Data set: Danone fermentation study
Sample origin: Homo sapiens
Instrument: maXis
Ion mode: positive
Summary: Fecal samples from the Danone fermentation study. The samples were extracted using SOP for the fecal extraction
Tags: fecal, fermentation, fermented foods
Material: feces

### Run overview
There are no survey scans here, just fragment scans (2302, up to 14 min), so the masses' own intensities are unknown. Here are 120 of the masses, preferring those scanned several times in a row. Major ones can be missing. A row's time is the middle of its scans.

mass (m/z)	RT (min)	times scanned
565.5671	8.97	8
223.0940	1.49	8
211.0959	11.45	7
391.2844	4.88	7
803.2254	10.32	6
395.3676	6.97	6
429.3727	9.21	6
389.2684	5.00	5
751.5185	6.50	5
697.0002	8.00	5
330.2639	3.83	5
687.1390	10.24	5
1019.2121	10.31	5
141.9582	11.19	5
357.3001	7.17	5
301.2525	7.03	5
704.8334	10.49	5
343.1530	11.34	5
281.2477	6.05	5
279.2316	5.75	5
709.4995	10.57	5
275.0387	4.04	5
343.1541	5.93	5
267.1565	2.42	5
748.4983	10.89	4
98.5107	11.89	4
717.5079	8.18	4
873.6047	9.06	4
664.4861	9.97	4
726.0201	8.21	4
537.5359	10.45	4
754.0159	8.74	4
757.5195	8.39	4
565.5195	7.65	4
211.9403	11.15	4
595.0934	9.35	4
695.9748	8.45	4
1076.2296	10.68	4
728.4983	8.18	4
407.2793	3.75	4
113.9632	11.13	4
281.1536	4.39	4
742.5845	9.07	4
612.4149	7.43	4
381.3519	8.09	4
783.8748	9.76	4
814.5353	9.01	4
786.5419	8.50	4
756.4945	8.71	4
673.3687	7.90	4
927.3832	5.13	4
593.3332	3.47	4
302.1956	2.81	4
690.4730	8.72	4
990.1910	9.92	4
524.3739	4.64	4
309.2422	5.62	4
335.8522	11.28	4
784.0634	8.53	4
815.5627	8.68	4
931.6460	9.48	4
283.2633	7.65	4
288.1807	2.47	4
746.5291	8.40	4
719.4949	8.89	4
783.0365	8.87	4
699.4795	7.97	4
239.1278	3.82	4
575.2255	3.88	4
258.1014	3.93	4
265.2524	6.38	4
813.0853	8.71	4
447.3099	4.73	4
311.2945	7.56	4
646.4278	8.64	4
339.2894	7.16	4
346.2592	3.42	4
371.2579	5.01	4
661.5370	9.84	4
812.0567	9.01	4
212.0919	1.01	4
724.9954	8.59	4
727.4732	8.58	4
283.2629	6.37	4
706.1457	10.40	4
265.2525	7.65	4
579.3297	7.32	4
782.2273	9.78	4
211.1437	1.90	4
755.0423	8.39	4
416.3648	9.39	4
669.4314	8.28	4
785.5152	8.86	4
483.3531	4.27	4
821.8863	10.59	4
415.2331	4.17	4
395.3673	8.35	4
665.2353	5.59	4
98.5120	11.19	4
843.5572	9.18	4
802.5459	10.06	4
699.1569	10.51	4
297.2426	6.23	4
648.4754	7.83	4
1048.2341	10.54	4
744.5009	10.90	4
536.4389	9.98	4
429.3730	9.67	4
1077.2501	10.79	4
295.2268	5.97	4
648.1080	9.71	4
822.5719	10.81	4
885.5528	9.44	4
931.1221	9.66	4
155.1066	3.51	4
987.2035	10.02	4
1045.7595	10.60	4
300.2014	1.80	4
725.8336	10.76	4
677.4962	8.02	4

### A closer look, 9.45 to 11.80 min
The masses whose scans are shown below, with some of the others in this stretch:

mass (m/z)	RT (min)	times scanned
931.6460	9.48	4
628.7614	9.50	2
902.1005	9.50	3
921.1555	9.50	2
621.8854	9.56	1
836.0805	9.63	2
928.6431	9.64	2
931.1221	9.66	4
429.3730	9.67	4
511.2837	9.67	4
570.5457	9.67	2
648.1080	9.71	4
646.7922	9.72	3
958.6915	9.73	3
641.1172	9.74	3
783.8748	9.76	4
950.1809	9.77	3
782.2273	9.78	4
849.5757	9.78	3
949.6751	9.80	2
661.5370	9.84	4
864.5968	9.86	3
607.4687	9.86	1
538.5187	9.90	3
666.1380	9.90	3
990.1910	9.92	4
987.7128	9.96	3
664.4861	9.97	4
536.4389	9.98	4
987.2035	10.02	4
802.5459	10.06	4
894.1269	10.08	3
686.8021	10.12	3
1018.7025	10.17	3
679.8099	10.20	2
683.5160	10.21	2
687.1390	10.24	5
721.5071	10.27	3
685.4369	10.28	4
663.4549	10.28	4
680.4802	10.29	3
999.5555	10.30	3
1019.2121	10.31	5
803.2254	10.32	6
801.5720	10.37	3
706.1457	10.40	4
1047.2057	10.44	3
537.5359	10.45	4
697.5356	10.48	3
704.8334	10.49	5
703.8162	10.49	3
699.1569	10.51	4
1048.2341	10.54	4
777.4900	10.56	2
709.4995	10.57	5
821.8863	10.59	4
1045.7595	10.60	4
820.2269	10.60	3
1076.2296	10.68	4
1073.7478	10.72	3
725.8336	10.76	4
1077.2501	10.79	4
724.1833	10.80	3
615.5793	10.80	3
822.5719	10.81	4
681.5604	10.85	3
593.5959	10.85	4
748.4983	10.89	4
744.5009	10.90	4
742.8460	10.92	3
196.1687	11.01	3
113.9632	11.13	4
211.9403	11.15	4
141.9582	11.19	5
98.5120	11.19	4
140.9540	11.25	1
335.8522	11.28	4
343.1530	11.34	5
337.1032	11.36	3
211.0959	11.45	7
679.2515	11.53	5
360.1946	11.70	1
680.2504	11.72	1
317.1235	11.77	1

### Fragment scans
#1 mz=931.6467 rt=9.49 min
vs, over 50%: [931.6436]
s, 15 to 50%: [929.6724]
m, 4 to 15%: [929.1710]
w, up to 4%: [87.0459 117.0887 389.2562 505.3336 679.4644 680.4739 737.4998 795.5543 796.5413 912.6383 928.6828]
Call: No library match. No formula scored well.

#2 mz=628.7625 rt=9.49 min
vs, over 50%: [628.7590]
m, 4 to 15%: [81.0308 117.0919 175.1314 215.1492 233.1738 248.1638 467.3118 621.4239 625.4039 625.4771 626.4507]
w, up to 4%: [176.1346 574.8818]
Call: Reads as inorganic or metal-containing ion. A better scan would help confirm this.

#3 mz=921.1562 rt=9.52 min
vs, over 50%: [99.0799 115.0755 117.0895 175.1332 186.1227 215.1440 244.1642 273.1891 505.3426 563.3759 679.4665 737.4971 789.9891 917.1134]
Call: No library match. No formula scored well. Low-mass fragments fit 115.0755 C6H11O2+.

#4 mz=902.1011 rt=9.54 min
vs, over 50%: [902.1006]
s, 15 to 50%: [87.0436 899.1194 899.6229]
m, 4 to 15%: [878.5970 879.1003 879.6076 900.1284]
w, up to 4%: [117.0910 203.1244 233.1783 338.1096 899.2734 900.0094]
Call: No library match. No formula scored well. Low-mass fragments fit 117.0910 C6H13O2+, 87.0436 C4H7O2+.

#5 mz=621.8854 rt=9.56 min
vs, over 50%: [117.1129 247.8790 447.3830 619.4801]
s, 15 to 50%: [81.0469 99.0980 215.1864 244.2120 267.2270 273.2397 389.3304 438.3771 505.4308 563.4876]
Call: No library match. No formula scored well. Low-mass fragments fit 117.1129 C4H13N4+.

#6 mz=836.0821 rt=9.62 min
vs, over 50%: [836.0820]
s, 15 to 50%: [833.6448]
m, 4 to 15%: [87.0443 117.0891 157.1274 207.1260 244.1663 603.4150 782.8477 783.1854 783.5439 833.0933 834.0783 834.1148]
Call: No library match. No formula scored well. Low-mass fragments fit 87.0443 C4H7O2+.

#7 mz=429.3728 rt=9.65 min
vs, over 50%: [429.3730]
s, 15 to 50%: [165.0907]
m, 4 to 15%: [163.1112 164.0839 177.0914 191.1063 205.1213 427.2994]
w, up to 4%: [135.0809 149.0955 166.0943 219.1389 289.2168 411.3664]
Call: Ion C29H49O2+, likely [M+H]+ of C29H48O2; structure open. Likely class: Prenol lipids.
Peaks: 429.3730 = C29H49O2+ (precursor); 289.2168 = C19H29O2+ (C10H20 lost); 205.1213 = C13H17O2+; 191.1063 = C12H15O2+; 177.0914 = C11H13O2+; 165.0907 = C10H13O2+; 163.1112 = C11H15O+; 149.0955 = C10H13O+; 135.0809 = C9H11O+

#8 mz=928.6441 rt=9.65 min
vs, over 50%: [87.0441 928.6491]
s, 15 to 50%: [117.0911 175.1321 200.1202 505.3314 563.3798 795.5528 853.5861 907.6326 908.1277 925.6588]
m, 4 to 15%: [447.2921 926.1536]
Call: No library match. No formula scored well. Low-mass fragments fit 117.0911 C6H13O2+, 87.0441 C4H7O2+.

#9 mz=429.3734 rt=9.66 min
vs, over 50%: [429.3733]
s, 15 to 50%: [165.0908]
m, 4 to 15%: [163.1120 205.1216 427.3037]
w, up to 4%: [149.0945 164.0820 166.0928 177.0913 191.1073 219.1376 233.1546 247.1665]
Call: Ion C29H49O2+, likely [M+H]+ of C29H48O2; structure open. Likely class: Prenol lipids.
Peaks: 429.3733 = C29H49O2+ (precursor); 219.1376 = C14H19O2+; 205.1216 = C13H17O2+; 177.0913 = C11H13O2+; 165.0908 = C10H13O2+; 163.1120 = C11H15O+

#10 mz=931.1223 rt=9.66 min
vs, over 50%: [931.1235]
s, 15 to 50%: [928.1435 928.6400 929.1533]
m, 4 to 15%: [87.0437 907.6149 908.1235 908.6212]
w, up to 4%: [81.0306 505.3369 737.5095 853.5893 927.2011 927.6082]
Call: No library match. No formula scored well. Low-mass fragments fit 87.0437 C4H7O2+.

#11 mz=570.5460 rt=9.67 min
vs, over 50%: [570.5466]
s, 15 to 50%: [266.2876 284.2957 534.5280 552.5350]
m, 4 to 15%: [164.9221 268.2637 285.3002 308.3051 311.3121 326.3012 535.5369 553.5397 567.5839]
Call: Probably Cer 35:0;O3, C35H71NO4, as [M+H]+.

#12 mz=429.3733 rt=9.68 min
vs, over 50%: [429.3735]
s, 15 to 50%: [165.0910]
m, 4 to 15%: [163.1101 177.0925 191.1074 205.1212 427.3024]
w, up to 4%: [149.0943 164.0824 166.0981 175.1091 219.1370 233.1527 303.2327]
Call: Ion C29H49O2+, likely [M+H]+ of C29H48O2; structure open. Likely class: Prenol lipids.
Peaks: 429.3735 = C29H49O2+ (precursor); 303.2327 = C20H31O2+ (C9H18 lost); 233.1527 = C15H21O2+ (C14H28 lost); 219.1370 = C14H19O2+; 205.1212 = C13H17O2+; 165.0910 = C10H13O2+

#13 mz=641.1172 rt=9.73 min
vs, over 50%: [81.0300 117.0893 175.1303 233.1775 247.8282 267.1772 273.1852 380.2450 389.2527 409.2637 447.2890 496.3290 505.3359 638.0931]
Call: Tentative composition C30H25O16+. A better scan would help confirm this. Much of the strong signal is not assigned to this ion.

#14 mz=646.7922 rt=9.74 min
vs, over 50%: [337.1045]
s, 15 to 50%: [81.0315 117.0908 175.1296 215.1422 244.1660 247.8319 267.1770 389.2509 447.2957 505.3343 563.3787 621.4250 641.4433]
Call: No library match. No formula scored well. Low-mass fragments fit 117.0908 C6H13O2+.

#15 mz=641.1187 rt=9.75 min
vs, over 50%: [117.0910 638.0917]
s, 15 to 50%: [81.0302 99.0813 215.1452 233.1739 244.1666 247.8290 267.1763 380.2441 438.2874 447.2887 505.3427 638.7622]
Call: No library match. No formula scored well. Low-mass fragments fit 117.0910 C6H13O2+.

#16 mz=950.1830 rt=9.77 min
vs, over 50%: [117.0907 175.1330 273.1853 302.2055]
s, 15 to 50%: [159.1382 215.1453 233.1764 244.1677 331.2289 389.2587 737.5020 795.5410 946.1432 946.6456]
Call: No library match. No formula scored well. Low-mass fragments fit 159.1382 C9H19O2+.

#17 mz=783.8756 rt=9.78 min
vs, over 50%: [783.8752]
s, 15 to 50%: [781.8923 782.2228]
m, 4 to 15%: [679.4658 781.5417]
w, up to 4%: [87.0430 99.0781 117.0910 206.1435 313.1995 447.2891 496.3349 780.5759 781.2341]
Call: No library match. No formula scored well. Low-mass fragments fit 117.0910 C6H13O2+, 87.0430 C4H7O2+.

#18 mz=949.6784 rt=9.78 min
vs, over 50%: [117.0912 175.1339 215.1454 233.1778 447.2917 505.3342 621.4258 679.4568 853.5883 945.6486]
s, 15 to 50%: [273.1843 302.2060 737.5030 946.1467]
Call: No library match. No formula scored well. Low-mass fragments fit 117.0912 C6H13O2+.

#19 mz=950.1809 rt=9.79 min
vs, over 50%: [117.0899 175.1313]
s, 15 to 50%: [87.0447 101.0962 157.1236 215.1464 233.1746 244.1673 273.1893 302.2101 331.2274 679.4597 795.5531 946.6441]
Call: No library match. No formula scored well. Low-mass fragments fit 101.0962 C6H13O+, 87.0447 C4H7O2+.

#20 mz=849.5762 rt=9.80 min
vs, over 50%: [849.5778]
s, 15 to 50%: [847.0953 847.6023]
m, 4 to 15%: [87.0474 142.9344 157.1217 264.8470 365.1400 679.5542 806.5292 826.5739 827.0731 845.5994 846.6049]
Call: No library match. No formula scored well.

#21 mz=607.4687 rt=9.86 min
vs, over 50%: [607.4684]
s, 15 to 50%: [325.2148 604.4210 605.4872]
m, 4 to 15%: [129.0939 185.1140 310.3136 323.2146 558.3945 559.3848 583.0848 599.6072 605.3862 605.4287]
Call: Tentative composition C38H64NaO4+. A better scan would help confirm this.

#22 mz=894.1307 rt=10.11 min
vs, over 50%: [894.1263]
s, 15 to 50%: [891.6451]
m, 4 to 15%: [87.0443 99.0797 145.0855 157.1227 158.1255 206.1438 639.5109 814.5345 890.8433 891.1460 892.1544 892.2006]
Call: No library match. No formula scored well. Low-mass fragments fit 157.1227 C9H17O2+, 87.0443 C4H7O2+.

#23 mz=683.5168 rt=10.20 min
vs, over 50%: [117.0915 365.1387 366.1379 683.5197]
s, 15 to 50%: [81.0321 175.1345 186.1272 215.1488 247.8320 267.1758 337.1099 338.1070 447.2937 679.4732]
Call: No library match. No formula scored well. Low-mass fragments fit 117.0915 C6H13O2+.

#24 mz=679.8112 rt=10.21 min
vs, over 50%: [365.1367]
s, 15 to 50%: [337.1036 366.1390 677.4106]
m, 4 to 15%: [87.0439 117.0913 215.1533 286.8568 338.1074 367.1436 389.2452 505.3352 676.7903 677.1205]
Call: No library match. No formula scored well. Low-mass fragments fit 117.0913 C6H13O2+, 87.0439 C4H7O2+.

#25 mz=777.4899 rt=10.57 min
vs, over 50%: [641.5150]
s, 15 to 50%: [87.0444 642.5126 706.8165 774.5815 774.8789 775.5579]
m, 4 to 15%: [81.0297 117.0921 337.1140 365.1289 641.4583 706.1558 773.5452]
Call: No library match. No formula scored well. Low-mass fragments fit 87.0444 C4H7O2+.

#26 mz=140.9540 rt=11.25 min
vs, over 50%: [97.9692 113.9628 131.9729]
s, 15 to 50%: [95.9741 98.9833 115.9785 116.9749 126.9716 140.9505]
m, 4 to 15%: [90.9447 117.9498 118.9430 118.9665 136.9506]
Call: Reads as inorganic or metal-containing ion.

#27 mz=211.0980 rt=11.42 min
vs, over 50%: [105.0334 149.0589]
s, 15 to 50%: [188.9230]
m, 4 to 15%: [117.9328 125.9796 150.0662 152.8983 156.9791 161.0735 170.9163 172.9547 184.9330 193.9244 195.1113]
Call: Likely 2-(2-Hydroxyethoxy)ethyl benzoate, O=C(OCCOCCO)c1ccccc1 (C11H14O4, [M+H]+). Likely class: Benzene and substituted derivatives.
Peaks: 150.0662 = C9H10O2+•; 149.0589 = C9H9O2+ (C2H6O2 lost); 105.0334 = C7H5O+ benzoyl
Possible structures for C11H14O4 [M+H]+ (probability): 2-(2-Hydroxyethoxy)ethyl benzoate, O=C(OCCOCCO)c1ccccc1 0.75; something else 0.25

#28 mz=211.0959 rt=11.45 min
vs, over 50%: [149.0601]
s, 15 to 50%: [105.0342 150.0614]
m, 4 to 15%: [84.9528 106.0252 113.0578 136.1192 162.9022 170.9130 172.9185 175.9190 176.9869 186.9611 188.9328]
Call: Likely 2-(2-Hydroxyethoxy)ethyl benzoate, O=C(OCCOCCO)c1ccccc1 (C11H14O4, [M+H]+). Likely class: Benzene and substituted derivatives. A better scan would help confirm this.
Peaks: 149.0601 = C9H9O2+ (C2H6O2 lost); 105.0342 = C7H5O+ benzoyl
Possible structures for C11H14O4 [M+H]+ (probability): 2-(2-Hydroxyethoxy)ethyl benzoate, O=C(OCCOCCO)c1ccccc1 0.73; something else 0.27

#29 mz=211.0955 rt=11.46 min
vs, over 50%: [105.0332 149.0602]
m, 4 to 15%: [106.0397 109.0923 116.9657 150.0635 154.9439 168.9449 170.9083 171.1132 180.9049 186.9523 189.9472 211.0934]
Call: Likely 2-(2-Hydroxyethoxy)ethyl benzoate, O=C(OCCOCCO)c1ccccc1 (C11H14O4, [M+H]+). Likely class: Benzene and substituted derivatives. A better scan would help confirm this.
Peaks: 149.0602 = C9H9O2+ (C2H6O2 lost); 105.0332 = C7H5O+ benzoyl
Possible structures for C11H14O4 [M+H]+ (probability): 2-(2-Hydroxyethoxy)ethyl benzoate, O=C(OCCOCCO)c1ccccc1 0.73; something else 0.27

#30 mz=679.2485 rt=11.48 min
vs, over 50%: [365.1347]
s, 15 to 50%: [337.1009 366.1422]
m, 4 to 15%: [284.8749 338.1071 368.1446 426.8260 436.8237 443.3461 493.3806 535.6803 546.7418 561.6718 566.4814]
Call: Ion C35H35N8O5S+, likely [M+H]+ of C35H34N8O5S; structure open. A better scan would help confirm this.
Possible structures for C35H34N8O5S [M+H]+ (probability): [C-]#[N+]C(=Cc1cc2c(s1)-c1ccc(N(C)CCOC(=O)NCc3ccc(COc4nc(N)nc5nc[nH]c45)cc3)cc1C2(C)C)C(=O)OC 0.19; COC(=O)C(C#N)=Cc1cc2c(s1)-c1ccc(N(C)CCOC(=O)NCc3ccc(COc4nc(N)nc5nc[nH]c45)cc3)cc1C2(C)C 0.07; something else 0.74

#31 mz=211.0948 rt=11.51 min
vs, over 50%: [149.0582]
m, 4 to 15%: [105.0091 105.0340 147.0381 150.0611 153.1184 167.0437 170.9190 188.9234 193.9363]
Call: Tentative composition C9H16NaO4+. A better scan would help confirm this.

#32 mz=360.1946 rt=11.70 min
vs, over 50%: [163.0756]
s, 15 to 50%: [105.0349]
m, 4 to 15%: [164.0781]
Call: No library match. Formula candidates: C16H30N3O4S+ 0.10.

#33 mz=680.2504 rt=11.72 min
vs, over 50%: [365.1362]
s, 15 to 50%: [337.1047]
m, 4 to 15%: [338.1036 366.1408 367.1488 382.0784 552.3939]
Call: Tentative composition C35H35N8O5S+. The selected precursor is its M+1 isotope peak.

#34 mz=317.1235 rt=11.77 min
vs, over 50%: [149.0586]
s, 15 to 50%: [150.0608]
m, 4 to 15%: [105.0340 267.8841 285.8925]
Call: Tentative composition C14H21O8+. This spectrum alone may not be enough to confirm it.
Peaks: 149.0586 = C9H9O2+ (C5H12O6 lost); 105.0340 = C7H5O+

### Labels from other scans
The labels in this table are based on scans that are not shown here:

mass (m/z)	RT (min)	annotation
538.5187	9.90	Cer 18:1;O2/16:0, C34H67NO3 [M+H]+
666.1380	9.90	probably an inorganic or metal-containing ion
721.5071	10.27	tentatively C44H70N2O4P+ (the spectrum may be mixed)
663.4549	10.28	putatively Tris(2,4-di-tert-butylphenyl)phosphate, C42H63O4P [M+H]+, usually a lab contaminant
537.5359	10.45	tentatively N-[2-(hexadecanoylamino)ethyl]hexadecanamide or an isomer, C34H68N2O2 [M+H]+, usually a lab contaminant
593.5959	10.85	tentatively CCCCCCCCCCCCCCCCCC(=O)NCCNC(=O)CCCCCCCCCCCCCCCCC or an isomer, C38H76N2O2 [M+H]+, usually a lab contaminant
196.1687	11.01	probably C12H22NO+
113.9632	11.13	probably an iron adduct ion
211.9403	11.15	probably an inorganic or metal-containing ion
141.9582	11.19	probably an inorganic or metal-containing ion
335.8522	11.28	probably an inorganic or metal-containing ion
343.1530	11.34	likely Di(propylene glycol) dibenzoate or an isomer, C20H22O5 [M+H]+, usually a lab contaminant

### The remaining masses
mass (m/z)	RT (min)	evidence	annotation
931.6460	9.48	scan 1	unknown
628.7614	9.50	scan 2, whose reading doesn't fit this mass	unknown
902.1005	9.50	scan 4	unknown
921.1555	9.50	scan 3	unknown
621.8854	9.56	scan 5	unknown
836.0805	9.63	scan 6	unknown
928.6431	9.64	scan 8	unknown
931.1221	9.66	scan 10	unknown
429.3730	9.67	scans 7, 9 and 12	probably C29H48O2 [M+H]+
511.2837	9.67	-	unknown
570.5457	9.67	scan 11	likely Cer 35:0;O3, C35H71NO4 [M+H]+
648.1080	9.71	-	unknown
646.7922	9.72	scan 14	unknown
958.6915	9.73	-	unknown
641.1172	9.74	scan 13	tentatively C30H25O16+ (the spectrum may be mixed)
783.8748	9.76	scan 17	unknown
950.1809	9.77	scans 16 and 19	unknown
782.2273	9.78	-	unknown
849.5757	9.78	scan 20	unknown
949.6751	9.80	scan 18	unknown
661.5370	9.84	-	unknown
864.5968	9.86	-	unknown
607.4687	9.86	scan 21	tentatively C38H64NaO4+
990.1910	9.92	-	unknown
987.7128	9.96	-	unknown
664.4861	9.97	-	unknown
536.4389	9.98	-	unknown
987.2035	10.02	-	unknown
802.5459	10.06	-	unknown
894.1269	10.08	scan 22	unknown
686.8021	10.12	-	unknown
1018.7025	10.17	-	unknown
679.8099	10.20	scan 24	unknown
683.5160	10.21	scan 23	unknown
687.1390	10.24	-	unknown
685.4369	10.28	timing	probably [M+Na]+ of the molecule that gives 663.4549 (putatively Tris(2,4-di-tert-butylphenyl)phosphate), usually a lab contaminant
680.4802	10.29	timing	probably [M+NH4]+ of the molecule that gives 663.4549 (putatively Tris(2,4-di-tert-butylphenyl)phosphate), usually a lab contaminant
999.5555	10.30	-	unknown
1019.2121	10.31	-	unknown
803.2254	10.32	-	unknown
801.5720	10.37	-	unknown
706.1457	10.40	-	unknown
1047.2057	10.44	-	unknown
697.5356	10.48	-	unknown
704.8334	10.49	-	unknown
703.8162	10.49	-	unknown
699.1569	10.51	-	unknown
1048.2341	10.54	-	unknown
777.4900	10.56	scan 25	unknown
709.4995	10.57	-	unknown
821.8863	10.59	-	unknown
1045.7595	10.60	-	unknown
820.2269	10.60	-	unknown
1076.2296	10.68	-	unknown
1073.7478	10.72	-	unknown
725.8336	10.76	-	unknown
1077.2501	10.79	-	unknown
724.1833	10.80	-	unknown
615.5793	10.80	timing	probably [M+Na]+ of the molecule that gives 593.5959 (C38H76N2O2), usually a lab contaminant
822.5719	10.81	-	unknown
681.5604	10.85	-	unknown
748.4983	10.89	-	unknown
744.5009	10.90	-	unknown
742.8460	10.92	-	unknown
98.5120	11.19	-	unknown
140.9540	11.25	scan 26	probably an inorganic or metal-containing ion
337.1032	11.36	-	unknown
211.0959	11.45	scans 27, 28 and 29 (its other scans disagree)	likely 2-(2-Hydroxyethoxy)ethyl benzoate, C11H14O4 [M+H]+, usually a lab contaminant
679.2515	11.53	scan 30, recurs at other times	probably C35H34N8O5S [M+H]+ (perhaps background, or a peak's tail)
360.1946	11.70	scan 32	unknown
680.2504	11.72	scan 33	perhaps an isotope peak of C35H35N8O5S+
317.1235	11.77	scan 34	tentatively C14H21O8+

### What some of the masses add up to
- At 10.28 min, 3 masses probably come from one molecule, putatively Tris(2,4-di-tert-butylphenyl)phosphate (C42H63O4P), usually a lab contaminant: 663.4549 [M+H]+, 685.4369 [M+Na]+ and 680.4802 [M+NH4]+.
- At 10.85 min, 2 masses probably come from one molecule, tentatively CCCCCCCCCCCCCCCCCC(=O)NCCNC(=O)CCCCCCCCCCCCCCCCC or an isomer (C38H76N2O2), usually a lab contaminant: 593.5959 [M+H]+ and 615.5793 [M+Na]+.